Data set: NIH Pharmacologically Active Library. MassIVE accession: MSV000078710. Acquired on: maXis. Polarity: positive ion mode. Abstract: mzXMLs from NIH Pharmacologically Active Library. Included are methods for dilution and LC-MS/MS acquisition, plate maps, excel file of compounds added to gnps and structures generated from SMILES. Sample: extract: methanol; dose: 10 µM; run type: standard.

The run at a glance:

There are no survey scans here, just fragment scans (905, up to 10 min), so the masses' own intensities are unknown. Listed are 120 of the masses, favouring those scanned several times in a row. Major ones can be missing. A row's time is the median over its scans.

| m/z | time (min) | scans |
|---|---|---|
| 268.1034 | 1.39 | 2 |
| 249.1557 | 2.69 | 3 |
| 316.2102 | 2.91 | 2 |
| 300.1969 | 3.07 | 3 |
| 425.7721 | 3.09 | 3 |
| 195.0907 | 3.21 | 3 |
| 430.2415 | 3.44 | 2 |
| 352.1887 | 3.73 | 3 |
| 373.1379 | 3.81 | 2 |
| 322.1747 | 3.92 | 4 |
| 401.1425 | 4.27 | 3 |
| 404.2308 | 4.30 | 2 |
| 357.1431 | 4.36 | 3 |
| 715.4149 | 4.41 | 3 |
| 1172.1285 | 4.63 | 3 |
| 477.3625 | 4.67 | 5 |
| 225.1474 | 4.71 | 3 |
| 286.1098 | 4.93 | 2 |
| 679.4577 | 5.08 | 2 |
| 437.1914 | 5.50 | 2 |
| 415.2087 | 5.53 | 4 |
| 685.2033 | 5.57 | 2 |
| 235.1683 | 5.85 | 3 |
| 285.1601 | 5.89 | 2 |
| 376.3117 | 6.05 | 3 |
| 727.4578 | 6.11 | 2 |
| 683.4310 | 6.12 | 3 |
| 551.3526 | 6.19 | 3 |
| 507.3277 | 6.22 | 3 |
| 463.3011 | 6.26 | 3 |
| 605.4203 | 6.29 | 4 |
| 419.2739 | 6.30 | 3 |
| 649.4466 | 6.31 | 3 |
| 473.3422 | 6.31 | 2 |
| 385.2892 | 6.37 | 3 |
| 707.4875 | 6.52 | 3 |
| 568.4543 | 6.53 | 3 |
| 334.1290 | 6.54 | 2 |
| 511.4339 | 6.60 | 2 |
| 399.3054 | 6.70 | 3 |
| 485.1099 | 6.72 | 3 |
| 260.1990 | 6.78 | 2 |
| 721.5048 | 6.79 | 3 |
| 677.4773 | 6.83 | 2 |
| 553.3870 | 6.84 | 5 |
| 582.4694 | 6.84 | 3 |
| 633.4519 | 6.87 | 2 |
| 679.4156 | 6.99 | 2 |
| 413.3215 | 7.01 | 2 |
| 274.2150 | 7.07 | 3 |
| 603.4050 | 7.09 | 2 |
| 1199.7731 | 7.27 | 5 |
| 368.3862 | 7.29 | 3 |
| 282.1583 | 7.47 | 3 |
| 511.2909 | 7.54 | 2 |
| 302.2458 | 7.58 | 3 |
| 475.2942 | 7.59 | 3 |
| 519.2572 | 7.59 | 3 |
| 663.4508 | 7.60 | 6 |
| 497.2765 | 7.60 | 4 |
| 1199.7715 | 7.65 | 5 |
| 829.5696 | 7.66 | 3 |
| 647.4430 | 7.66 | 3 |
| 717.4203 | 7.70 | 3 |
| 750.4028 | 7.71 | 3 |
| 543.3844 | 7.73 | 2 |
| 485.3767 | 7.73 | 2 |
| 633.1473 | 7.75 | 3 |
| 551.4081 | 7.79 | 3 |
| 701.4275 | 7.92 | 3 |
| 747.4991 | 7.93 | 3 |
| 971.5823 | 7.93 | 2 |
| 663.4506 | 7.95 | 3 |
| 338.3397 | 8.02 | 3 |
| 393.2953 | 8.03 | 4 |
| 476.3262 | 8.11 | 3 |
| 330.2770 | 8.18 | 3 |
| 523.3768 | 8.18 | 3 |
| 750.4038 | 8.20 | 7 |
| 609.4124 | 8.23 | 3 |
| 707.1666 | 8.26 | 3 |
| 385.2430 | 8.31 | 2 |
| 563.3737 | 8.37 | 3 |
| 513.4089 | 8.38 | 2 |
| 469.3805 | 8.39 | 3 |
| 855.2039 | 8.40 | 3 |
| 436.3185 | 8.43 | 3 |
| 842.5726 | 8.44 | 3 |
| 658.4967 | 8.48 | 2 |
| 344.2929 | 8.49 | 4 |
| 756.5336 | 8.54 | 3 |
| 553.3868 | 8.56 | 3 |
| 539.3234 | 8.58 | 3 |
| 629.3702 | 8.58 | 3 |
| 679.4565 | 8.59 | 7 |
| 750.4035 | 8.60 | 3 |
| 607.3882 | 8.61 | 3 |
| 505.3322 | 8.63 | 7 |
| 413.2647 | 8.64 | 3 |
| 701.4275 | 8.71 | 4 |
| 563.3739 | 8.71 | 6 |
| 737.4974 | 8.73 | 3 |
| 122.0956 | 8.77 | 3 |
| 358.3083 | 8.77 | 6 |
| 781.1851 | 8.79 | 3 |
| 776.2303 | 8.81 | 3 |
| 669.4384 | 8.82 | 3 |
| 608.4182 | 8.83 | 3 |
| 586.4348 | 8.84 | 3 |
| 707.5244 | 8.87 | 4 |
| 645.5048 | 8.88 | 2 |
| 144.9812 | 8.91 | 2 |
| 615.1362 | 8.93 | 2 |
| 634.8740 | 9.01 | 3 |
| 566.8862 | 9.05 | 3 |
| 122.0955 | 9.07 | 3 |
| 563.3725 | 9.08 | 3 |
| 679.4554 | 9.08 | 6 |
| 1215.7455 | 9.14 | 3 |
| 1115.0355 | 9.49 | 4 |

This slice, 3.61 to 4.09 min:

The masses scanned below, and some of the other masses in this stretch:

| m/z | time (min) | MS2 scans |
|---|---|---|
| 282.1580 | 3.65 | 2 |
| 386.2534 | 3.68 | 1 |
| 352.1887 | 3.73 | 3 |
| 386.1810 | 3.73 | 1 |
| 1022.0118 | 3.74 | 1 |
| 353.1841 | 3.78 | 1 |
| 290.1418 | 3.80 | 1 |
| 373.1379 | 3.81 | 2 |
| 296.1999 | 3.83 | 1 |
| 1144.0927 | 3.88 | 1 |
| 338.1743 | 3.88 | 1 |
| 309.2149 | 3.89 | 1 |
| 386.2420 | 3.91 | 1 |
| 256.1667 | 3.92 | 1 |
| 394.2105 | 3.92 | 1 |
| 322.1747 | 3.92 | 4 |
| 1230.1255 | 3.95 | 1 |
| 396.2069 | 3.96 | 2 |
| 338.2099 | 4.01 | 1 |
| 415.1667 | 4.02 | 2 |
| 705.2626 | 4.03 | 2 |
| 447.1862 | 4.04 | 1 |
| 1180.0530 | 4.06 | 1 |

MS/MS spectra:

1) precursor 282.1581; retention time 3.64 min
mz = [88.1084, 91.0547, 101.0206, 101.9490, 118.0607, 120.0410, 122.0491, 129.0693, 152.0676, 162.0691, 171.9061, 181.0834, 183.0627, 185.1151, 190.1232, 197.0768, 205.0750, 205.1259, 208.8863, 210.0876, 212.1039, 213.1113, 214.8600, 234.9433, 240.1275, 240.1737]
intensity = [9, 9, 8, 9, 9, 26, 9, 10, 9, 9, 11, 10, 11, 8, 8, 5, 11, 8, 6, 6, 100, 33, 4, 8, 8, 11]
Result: [M+H]+ of C17H19N3O; best candidate, uncertain: Phentolamine, Cc1ccc(N(CC2=NCCN2)c2cccc(O)c2)cc1. Likely class: Organonitrogen compounds.
Annotated peaks: 212.1039 = C14H14NO+ loss of C3H6N2 | 205.0750 = C14H9N2+ | 190.1232 = C12H16NO+ loss of C5H4N2 | 129.0693 = C10H9+ loss of C7H11N3O | 91.0547 = C7H7+ loss of C10H13N3O
Ranked candidates for C17H19N3O [M+H]+: Phentolamine, Cc1ccc(N(CC2=NCCN2)c2cccc(O)c2)cc1: 0.62 | Cc1ccc(N(CC2=NCCN2)c2ccc(O)cc2)cc1: 0.06 | Cc1cccc(N(CC2=NCCN2)c2cccc(O)c2)c1: 0.03 | none of these: 0.29

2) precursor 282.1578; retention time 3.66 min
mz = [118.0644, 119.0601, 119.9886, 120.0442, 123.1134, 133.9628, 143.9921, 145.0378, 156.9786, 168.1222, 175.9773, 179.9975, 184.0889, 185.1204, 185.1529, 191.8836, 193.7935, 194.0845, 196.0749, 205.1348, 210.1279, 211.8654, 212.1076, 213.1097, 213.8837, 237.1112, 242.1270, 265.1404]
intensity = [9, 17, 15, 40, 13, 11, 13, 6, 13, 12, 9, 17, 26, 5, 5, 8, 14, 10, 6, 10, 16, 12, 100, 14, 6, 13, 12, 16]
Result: [M+H]+ of C17H19N3O; best candidate, uncertain: Phentolamine, Cc1ccc(N(CC2=NCCN2)c2cccc(O)c2)cc1. Likely class: Organonitrogen compounds.
Annotated peaks: 242.1270 = C14H16N3O+ loss of C3H4 | 212.1076 = C14H14NO+ loss of C3H6N2 | 210.1279 = C15H16N+ loss of C2H4N2O | 205.1348 = C12H17N2O+ loss of C5H3N | 196.0749 = C13H10NO+ loss of C4H10N2 | 145.0378 = C8H5N2O+ loss of C9H15N | 120.0442 = C7H6NO+ loss of C10H14N2 | 119.0601 = C7H7N2+ loss of C10H13NO | 118.0644 = C8H8N+ loss of C9H12N2O
Ranked candidates for C17H19N3O [M+H]+: Phentolamine, Cc1ccc(N(CC2=NCCN2)c2cccc(O)c2)cc1: 0.62 | Cc1ccc(N(CC2=NCCN2)c2ccc(O)cc2)cc1: 0.08 | none of these: 0.30

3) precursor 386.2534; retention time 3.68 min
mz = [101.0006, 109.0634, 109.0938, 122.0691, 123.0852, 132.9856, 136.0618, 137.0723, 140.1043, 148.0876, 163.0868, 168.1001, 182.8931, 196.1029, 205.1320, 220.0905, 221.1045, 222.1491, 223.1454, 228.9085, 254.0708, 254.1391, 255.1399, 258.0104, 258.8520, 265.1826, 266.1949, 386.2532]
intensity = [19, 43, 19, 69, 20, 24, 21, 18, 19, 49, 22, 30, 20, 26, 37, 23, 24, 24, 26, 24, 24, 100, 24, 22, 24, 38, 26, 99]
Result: [M+H]+ of C21H31N5O2; best candidate, uncertain: buspirone, O=C1CC2(CCCC2)CC(=O)N1CCCCN1CCN(c2ncccn2)CC1. Likely class: Diazinanes.
Annotated peaks: 386.2532 = precursor | 266.1949 = C13H24N5O+ loss of C8H8O | 254.1391 = C14H16N5+ loss of C7H16O2 | 222.1491 = C13H20NO2+ loss of C8H12N4 | 221.1045 = C10H13N4O2+ loss of C11H19N | 205.1320 = C12H17N2O+ loss of C9H15N3O | 163.0868 = C9H11N2O+ | 148.0876 = C8H10N3+ | 137.0723 = C7H9N2O+ | 136.0618 = C5H6N5+ | 122.0691 = C6H8N3+ | 109.0634 = C7H9O+
Ranked candidates for C21H31N5O2 [M+H]+: buspirone, O=C1CC2(CCCC2)CC(=O)N1CCCCN1CCN(c2ncccn2)CC1: 0.62 | none of these: 0.38

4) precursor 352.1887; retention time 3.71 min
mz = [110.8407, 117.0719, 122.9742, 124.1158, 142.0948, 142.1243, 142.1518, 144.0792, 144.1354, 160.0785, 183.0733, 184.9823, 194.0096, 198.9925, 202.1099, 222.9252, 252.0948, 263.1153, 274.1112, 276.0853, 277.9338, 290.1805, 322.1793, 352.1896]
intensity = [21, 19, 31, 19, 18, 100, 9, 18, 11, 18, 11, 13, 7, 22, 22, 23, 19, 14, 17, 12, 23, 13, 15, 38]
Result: Best ion formula, uncertain: C22H26NO3+. Some main peaks are unassigned, so the spectrum may be mixed.

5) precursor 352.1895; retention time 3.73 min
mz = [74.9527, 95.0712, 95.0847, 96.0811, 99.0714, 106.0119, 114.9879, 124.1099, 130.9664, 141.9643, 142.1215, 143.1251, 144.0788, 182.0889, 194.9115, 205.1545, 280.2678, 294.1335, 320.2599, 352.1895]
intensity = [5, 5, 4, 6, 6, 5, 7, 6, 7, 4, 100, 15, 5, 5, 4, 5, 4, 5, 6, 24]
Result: Composition C22H26NO3+; not identified further. Likely class: Benzene and substituted derivatives.
Annotated peaks: 352.1895 = precursor | 144.0788 = C10H10N+ | 142.1215 = C8H16NO+ | 124.1099 = C8H14N+ | 96.0811 = C6H10N+ | 95.0847 = C7H11+

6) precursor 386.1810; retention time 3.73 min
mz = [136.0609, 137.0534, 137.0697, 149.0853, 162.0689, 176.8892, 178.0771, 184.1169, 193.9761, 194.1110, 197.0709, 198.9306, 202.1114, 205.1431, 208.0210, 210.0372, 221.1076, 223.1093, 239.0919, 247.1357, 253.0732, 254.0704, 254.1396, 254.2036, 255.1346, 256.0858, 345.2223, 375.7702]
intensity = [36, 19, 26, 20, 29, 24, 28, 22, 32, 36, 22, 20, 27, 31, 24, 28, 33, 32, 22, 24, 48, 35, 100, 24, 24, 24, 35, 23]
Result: [M+H]+ of C19H23N5O4; best candidate, uncertain: R-PIA, CC(Cc1ccccc1)Nc1ncnc2c1ncn2C1OC(CO)C(O)C1O. This scan alone may not settle the call.
Annotated peaks: 256.0858 = C17H10N3+ | 254.1396 = C14H16N5+ loss of C5H8O4 | 239.0919 = C13H11N4O+ loss of C6H13NO3 | 221.1076 = C15H13N2+ loss of C4H11N3O4 | 197.0709 = C12H9N2O+ loss of C7H15N3O3 | 194.1110 = C6H16N3O4+ loss of C13H8N2 | 184.1169 = C7H14N5O+ | 137.0697 = C7H9N2O+
Ranked candidates for C19H23N5O4 [M+H]+: R-PIA, CC(Cc1ccccc1)Nc1ncnc2c1ncn2C1OC(CO)C(O)C1O: 0.50 | CC(Cc1ccccc1)Nc1ncnc2c1ncn2C1OCC(O)(CO)C1O: 0.06 | CC(Cc1ccccc1)Nc1nncc2c1ncn2C1OC(CO)C(O)C1O: 0.03 | CC(Cc1ccccc1)Nc1ncnc2c1ncn2C1OCC(O)C(O)C1O: 0.03 | CCC(Nc1ncnc2c1ncn2C1OC(CO)C(O)C1O)c1ccccc1: 0.03 | none of these: 0.35

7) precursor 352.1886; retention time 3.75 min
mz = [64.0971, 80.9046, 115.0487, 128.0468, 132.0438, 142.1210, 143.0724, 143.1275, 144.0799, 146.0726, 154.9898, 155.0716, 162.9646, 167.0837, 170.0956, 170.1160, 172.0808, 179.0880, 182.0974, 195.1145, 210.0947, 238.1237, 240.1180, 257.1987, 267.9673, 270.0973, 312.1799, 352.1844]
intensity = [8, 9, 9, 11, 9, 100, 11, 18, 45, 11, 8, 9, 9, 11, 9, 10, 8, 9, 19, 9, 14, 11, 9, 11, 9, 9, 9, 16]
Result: [M]+ of C22H26NO3; best candidate, uncertain: clidinium, C[N+]12CCC(CC1)C(OC(=O)C(O)(c1ccccc1)c1ccccc1)C2.
Annotated peaks: 238.1237 = C16H16NO+ loss of C6H10O2 | 195.1145 = C15H15+ loss of C7H11NO3 | 182.0974 = C13H12N+ loss of C9H14O3 | 170.1160 = C9H16NO2+ loss of C13H10O | 170.0956 = C12H12N+ loss of C10H14O3 | 167.0837 = C13H11+ loss of C9H15NO3 | 155.0716 = C8H11O3+ loss of C14H15N | 144.0799 = C10H10N+ | 142.1210 = C8H16NO+ | 132.0438 = C8H6NO+
Ranked candidates: clidinium, C[N+]12CCC(CC1)C(OC(=O)C(O)(c1ccccc1)c1ccccc1)C2 as [M]+: 0.62 | CC1C(OC(=O)C(O)(c2ccccc2)c2ccccc2)C2CCN1CC2 as [M+H]+: 0.04 | CN1C2CCC1CC(OC(=O)C(O)(c1ccccc1)c1ccccc1)C2 as [M+H]+: 0.04 | none of these: 0.30

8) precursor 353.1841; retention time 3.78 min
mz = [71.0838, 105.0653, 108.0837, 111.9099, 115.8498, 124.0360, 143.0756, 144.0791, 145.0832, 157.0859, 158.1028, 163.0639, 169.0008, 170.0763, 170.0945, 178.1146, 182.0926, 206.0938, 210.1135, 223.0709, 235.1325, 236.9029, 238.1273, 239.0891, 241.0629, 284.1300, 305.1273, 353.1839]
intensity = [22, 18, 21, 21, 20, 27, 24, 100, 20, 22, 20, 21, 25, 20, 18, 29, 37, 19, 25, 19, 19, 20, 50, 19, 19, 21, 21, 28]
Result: Best ion formula, uncertain: C21H25N2O3+.

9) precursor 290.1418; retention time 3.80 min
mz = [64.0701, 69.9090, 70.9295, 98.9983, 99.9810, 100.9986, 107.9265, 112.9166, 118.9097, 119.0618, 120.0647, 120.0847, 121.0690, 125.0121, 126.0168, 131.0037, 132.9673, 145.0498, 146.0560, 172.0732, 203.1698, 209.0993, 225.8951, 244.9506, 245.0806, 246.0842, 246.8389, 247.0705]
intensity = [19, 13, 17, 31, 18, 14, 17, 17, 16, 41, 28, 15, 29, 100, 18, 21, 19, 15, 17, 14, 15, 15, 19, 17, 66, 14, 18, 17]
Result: Composition C16H21ClN3+; not identified further. Some main peaks are unassigned, so the spectrum may be mixed.

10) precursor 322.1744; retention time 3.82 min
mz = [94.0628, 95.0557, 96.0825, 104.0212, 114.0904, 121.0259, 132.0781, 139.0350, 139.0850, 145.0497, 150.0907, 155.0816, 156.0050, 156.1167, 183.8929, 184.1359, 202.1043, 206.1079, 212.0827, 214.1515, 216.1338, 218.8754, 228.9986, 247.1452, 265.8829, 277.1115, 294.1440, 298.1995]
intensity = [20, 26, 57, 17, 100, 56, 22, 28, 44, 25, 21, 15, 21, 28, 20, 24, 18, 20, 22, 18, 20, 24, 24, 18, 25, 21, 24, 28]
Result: [M+H]+ of C16H23N3O4; best candidate, uncertain: gabexate, CCOC(=O)c1ccc(OC(=O)CCCCCN=C(N)N)cc1.

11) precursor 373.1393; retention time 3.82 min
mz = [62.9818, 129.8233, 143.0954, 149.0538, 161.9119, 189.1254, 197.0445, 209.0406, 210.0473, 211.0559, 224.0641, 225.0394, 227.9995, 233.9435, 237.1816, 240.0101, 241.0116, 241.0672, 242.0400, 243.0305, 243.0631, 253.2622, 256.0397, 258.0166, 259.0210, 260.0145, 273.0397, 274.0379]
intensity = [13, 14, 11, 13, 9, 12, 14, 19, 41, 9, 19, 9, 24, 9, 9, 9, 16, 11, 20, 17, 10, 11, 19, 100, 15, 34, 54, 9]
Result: Ion C20H25N2OS2+, likely [M+H]+ of C20H24N2OS2; structure open. Likely class: Benzothiazepines.
Annotated peaks: 274.0379 = C14H12NOS2+ loss of C6H13N | 273.0397 = C15H13OS2+ loss of C5H12N2 | 243.0631 = C10H15N2OS2+ loss of C10H10 | 243.0305 = C14H11S2+ loss of C6H14N2O | 241.0672 = C15H13OS+ loss of C5H12N2S | 241.0116 = C14H9S2+ loss of C6H16N2O | 225.0394 = C11H13OS2+ loss of C9H12N2 | 211.0559 = C14H11S+ loss of C6H14N2OS | 209.0406 = C14H9S+ loss of C6H16N2OS | 197.0445 = C10H13S2+ loss of C10H12N2O | 189.1254 = C13H17O+ loss of C7H8N2S2
Ranked candidates for C20H24N2OS2 [M+H]+: CN1CCN(C2Cc3ccccc3Sc3ccc(S(C)=O)cc32)CC1: 0.20 | CSc1ccc2c(c1)C(N1CC[N+](C)([O-])CC1)Cc1ccccc1S2: 0.14 | none of these: 0.66

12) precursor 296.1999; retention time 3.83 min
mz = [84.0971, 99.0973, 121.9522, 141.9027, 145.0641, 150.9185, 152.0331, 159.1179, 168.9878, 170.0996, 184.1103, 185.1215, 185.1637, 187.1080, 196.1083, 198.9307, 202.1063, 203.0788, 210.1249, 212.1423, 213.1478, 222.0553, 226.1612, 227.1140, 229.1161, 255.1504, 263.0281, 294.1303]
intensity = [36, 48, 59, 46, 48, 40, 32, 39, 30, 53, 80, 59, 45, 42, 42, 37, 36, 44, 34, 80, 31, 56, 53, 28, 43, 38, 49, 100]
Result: Best ion formula, uncertain: C20H26NO+. This scan alone may not settle the call. Some main peaks are unassigned, so the spectrum may be mixed.

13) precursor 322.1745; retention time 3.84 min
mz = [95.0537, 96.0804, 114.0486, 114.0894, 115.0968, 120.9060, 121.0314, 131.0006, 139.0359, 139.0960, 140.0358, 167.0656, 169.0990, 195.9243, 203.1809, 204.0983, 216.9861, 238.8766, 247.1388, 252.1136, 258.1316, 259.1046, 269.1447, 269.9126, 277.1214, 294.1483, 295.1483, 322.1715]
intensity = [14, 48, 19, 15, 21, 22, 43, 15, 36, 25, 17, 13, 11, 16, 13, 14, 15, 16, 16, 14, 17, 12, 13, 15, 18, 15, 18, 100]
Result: [M+H]+ of C16H23N3O4; best candidate, uncertain: gabexate, CCOC(=O)c1ccc(OC(=O)CCCCCN=C(N)N)cc1.

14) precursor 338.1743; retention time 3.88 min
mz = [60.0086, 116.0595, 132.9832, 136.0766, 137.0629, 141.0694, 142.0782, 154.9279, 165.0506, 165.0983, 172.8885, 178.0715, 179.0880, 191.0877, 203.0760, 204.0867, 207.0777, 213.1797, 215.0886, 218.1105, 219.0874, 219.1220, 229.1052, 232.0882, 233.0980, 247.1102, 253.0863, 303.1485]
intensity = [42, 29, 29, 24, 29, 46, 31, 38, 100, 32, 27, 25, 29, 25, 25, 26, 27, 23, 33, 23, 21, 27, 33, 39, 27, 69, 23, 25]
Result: Composition C21H24NO3+; not identified further. Some main peaks are unassigned, so the spectrum may be mixed.

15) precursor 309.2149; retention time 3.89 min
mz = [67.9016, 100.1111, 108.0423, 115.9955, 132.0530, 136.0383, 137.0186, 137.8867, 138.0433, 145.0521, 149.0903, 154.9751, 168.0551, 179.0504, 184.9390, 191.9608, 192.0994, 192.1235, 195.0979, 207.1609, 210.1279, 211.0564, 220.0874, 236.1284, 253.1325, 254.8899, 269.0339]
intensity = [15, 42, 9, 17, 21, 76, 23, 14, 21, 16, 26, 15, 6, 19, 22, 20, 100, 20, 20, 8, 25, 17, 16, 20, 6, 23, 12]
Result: [M+H]+ of C17H28N2O3; best candidate, uncertain: Oxybuprocaine, CCCCOc1cc(C(=O)OCCN(CC)CC)ccc1N. Likely class: Benzene and substituted derivatives.
Annotated peaks: 236.1284 = C13H18NO3+ loss of C4H11N | 210.1279 = C15H16N+ | 192.0994 = C11H14NO2+ loss of C6H15NO | 149.0903 = C5H13N2O3+ loss of C12H16 | 136.0383 = C7H6NO2+ loss of C10H23NO | 108.0423 = C6H6NO+ | 100.1111 = C6H14N+
Ranked candidates for C17H28N2O3 [M+H]+: Oxybuprocaine, CCCCOc1cc(C(=O)OCCN(CC)CC)ccc1N: 0.56 | Metabutoxycaine, CCCCOc1c(N)cccc1C(=O)OCCN(CC)CC: 0.09 | 2-(diethylamino)ethyl 3-amino-4-butoxybenzoate, CCCCOc1ccc(C(=O)OCCN(CC)CC)cc1N: 0.05 | none of these: 0.30

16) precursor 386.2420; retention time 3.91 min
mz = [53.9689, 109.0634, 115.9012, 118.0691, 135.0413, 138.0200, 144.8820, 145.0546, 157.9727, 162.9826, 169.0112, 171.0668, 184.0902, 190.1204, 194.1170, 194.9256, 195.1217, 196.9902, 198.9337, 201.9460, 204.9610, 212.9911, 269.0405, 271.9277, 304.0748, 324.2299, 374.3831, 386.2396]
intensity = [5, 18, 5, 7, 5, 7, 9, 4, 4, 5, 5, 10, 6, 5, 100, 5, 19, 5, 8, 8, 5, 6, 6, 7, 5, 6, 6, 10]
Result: [M+H]+ of C22H31N3O3, probably COc1ccccc1N1CCN(CCN2C(=O)CC3(CCCC3)CC2=O)CC1. Likely class: Diazinanes.
Annotated peaks: 386.2396 = precursor | 194.1170 = C11H16NO2+ (piece *CCN1C(=O)CC2(CCCC2)CC1=O) | 190.1204 = C12H16NO+ loss of C10H16N2O2 | 109.0634 = C7H9O+ (piece *c1ccccc1OC)
Ranked candidates for C22H31N3O3 [M+H]+: COc1ccccc1N1CCN(CCN2C(=O)CC3(CCCC3)CC2=O)CC1: 0.85 | none of these: 0.15

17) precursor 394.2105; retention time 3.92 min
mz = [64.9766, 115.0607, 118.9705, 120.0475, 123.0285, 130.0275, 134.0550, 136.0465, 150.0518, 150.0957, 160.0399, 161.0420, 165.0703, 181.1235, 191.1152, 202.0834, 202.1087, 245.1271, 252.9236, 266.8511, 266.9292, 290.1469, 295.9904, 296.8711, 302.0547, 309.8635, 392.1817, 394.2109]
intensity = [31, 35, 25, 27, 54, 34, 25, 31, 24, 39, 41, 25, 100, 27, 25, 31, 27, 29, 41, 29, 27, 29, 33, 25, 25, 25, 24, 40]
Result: [M+H]+ of C23H27N3O3; best candidate, uncertain: COc1ccccc1N1CCN(CCCCN2C(=O)c3ccccc3C2=O)CC1. Some main peaks are unassigned, so the spectrum may be mixed.

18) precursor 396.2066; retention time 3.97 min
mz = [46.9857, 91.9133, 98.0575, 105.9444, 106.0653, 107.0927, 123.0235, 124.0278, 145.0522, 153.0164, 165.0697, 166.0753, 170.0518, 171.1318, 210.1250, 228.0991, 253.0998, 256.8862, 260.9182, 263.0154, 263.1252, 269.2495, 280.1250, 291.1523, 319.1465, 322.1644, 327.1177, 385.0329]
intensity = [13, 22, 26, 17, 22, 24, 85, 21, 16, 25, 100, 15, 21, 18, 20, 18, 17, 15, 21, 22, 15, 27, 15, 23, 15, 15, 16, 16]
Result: C23H26FN3O2, seen as [M+H]+; assigned to Spiperone, O=C(CCCN1CCC2(CC1)C(=O)NCN2c1ccccc1)c1ccc(F)cc1. Likely class: Organooxygen compounds.
Annotated peaks: 280.1250 = C17H15FN3+ loss of C6H12O2 | 263.1252 = C19H16F+ loss of C4H11N3O2 | 228.0991 = C14H14NO2+ loss of C9H13FN2
Ranked candidates for C23H26FN3O2 [M+H]+: Spiperone, O=C(CCCN1CCC2(CC1)C(=O)NCN2c1ccccc1)c1ccc(F)cc1: 1.00 | none of these: 0.00

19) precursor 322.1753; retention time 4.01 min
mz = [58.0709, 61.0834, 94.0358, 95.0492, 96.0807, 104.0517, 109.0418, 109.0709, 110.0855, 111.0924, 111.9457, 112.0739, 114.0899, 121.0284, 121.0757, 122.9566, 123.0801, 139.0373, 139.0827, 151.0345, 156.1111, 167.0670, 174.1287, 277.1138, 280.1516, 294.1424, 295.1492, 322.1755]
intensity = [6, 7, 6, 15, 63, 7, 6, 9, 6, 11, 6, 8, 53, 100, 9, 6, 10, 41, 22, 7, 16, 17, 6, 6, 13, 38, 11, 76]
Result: [M+H]+ of C16H23N3O4; best candidate, uncertain: gabexate, CCOC(=O)c1ccc(OC(=O)CCCCCN=C(N)N)cc1. Likely class: Benzene and substituted derivatives.
Annotated peaks: 322.1755 = precursor | 294.1424 = C14H20N3O4+ loss of C2H4 | 280.1516 = C15H22NO4+ loss of CH2N2 | 174.1287 = C12H16N+ loss of C4H8N2O4 | 156.1111 = C7H14N3O+ loss of C9H10O3 | 123.0801 = C8H11O+ loss of C8H13N3O3 | 121.0757 = C7H9N2+ | 121.0284 = C7H5O2+ | 114.0899 = C6H12NO+ | 112.0739 = C6H10NO+ | 111.0924 = C6H11N2+ | 96.0807 = C6H10N+ | 95.0492 = C6H7O+
Ranked candidates for C16H23N3O4 [M+H]+: gabexate, CCOC(=O)c1ccc(OC(=O)CCCCCN=C(N)N)cc1: 0.56 | ethyl 3-[6-(diaminomethylideneamino)hexanoyloxy]benzoate, CCOC(=O)c1cccc(OC(=O)CCCCCN=C(N)N)c1: 0.06 | ethyl 4-[6-(hydrazinylmethylideneamino)hexanoyloxy]benzoate, CCOC(=O)c1ccc(OC(=O)CCCCCN=CNN)cc1: 0.03 | none of these: 0.35

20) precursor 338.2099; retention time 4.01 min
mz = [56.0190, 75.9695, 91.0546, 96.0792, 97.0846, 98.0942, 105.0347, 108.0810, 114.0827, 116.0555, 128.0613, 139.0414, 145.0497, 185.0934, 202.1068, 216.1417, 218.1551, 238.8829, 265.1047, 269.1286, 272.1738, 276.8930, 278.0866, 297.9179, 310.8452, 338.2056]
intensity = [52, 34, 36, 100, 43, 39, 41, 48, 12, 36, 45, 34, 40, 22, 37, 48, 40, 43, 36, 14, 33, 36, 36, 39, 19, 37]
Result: [M+H]+ of C22H27NO2; best candidate, uncertain: lobeline, CN1C(CC(=O)c2ccccc2)CCCC1CC(O)c1ccccc1. Some main peaks are unassigned, so the spectrum may be mixed.

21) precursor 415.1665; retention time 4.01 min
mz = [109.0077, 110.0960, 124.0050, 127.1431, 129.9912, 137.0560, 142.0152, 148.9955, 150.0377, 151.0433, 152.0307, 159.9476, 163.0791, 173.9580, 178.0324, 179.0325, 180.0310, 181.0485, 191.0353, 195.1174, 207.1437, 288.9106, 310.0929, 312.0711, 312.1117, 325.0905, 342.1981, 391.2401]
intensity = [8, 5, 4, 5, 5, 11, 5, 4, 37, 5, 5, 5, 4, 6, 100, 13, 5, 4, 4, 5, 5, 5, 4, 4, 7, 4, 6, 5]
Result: [M+H]+ of C22H26N2O4S; best candidate, uncertain: Diltiazem, COc1ccc(C2Sc3ccccc3N(CCN(C)C)C(=O)C2OC(C)=O)cc1. Likely class: Benzothiazepines.
Annotated peaks: 325.0905 = C19H17O3S+ loss of C3H10N2O | 181.0485 = C9H9O4+ | 180.0310 = C5H10NO4S+ | 179.0325 = C9H7O4+ | 178.0324 = C9H8NOS+ | 163.0791 = C7H15O2S+ | 150.0377 = C8H8NS+ | 142.0152 = C2H8NO4S+ | 137.0560 = C3H9N2O4+ | 124.0050 = C2H6NO3S+ | 110.0960 = C7H12N+
Ranked candidates for C22H26N2O4S [M+H]+: Diltiazem, COc1ccc(C2Sc3ccccc3N(CCN(C)C)C(=O)C2OC(C)=O)cc1: 0.62 | none of these: 0.38

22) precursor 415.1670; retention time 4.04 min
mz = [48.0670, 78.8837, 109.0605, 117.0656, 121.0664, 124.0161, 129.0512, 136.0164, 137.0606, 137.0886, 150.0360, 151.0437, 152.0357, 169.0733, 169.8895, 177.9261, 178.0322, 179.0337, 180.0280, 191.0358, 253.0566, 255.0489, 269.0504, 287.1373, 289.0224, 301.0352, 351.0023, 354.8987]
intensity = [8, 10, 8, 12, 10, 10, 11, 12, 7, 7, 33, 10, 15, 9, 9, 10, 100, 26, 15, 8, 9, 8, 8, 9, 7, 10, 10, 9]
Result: [M+H]+ of C22H26N2O4S, probably Diltiazem, COc1ccc(C2Sc3ccccc3N(CCN(C)C)C(=O)C2OC(C)=O)cc1. Likely class: Benzothiazepines.
Annotated peaks: 287.1373 = C16H19N2O3+ loss of C6H8OS | 255.0489 = C15H11O2S+ loss of C7H16N2O2 | 191.0358 = C7H11O4S+ | 180.0280 = C8H6NO4+ | 178.0322 = C9H8NOS+ | 151.0437 = C5H11O3S+ | 150.0360 = C8H8NS+ | 137.0606 = C8H9O2+ | 121.0664 = C5H13OS+ | 117.0656 = C4H9N2O2+ | 109.0605 = C2H9N2O3+
Ranked candidates for C22H26N2O4S [M+H]+: Diltiazem, COc1ccc(C2Sc3ccccc3N(CCN(C)C)C(=O)C2OC(C)=O)cc1: 0.78 | COc1ccc(C2Sc3ccccc3N(CCN3CCOCC3)C(=O)C2O)cc1: 0.05 | COc1ccc(C2Sc3ccccc3N(C(C)N(C)C)C(=O)C2OC(C)=O)cc1: 0.04 | none of these: 0.13

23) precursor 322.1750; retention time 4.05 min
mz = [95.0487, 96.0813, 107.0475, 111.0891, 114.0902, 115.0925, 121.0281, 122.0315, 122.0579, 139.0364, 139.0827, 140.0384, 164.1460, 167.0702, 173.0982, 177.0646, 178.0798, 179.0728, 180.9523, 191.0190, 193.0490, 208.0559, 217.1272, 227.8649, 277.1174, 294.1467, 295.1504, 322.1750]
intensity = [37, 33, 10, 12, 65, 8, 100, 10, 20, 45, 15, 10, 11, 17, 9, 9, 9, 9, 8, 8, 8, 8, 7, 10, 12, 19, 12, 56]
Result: [M+H]+ of C16H23N3O4, probably gabexate, CCOC(=O)c1ccc(OC(=O)CCCCCN=C(N)N)cc1. Likely class: Benzene and substituted derivatives.
Annotated peaks: 322.1750 = precursor | 294.1467 = C14H20N3O4+ loss of C2H4 | 277.1174 = C14H17N2O4+ loss of C2H7N | 193.0490 = C10H9O4+ (piece *C(=O)Oc1ccc(C(=O)OCC)cc1) | 178.0798 = C5H12N3O4+ loss of C11H12 | 177.0646 = C9H9N2O2+ loss of C7H15NO2 | 167.0702 = C9H11O3+ (piece *Oc1ccc(C(=O)OCC)cc1) | 122.0579 = C7H8NO+ | 121.0281 = C7H5O2+ | 114.0902 = C6H12NO+ | 96.0813 = C6H10N+ | 95.0487 = C6H7O+
Ranked candidates for C16H23N3O4 [M+H]+: gabexate, CCOC(=O)c1ccc(OC(=O)CCCCCN=C(N)N)cc1: 0.78 | ethyl 3-[6-(diaminomethylideneamino)hexanoyloxy]benzoate, CCOC(=O)c1cccc(OC(=O)CCCCCN=C(N)N)c1: 0.15 | ethyl 4-[2-(diaminomethylideneamino)hexanoyloxy]benzoate, CCCCC(N=C(N)N)C(=O)Oc1ccc(C(=O)OCC)cc1: 0.04 | none of these: 0.03

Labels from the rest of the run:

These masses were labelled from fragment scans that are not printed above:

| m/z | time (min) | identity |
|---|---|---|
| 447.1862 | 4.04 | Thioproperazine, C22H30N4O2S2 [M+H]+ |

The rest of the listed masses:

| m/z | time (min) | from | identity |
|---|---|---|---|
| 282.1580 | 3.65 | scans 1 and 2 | tentatively Phentolamine, C17H19N3O [M+H]+ |
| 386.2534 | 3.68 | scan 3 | tentatively buspirone, C21H31N5O2 [M+H]+ |
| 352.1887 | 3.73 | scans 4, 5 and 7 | tentatively clidinium, C22H26NO3 [M]+ |
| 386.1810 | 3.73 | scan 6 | tentatively R-PIA, C19H23N5O4 [M+H]+ |
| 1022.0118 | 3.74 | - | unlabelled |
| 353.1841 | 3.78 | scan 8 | tentatively C21H25N2O3+ |
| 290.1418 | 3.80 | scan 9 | probably C16H21ClN3+ (the spectrum may be mixed) |
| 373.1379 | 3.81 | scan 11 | probably C20H24N2OS2 [M+H]+ |
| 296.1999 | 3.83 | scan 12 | tentatively C20H26NO+ (the spectrum may be mixed) |
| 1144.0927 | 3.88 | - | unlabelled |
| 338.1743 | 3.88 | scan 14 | probably C21H24NO3+ (the spectrum may be mixed) |
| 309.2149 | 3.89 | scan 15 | tentatively Oxybuprocaine, C17H28N2O3 [M+H]+ |
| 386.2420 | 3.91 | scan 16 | likely COc1ccccc1N1CCN(CCN2C(=O)CC3(CCCC3)CC2=O)CC1, C22H31N3O3 [M+H]+ |
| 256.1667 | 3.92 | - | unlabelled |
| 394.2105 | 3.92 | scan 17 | tentatively COc1ccccc1N1CCN(CCCCN2C(=O)c3ccccc3C2=O)CC1, C23H27N3O3 [M+H]+ (the spectrum may be mixed) |
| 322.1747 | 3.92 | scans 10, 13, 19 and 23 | likely gabexate, C16H23N3O4 [M+H]+ |
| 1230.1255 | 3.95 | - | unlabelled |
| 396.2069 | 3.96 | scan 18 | Spiperone, C23H26FN3O2 [M+H]+ |
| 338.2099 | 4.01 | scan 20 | tentatively lobeline, C22H27NO2 [M+H]+ (the spectrum may be mixed) |
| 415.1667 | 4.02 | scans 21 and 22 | likely Diltiazem, C22H26N2O4S [M+H]+ |
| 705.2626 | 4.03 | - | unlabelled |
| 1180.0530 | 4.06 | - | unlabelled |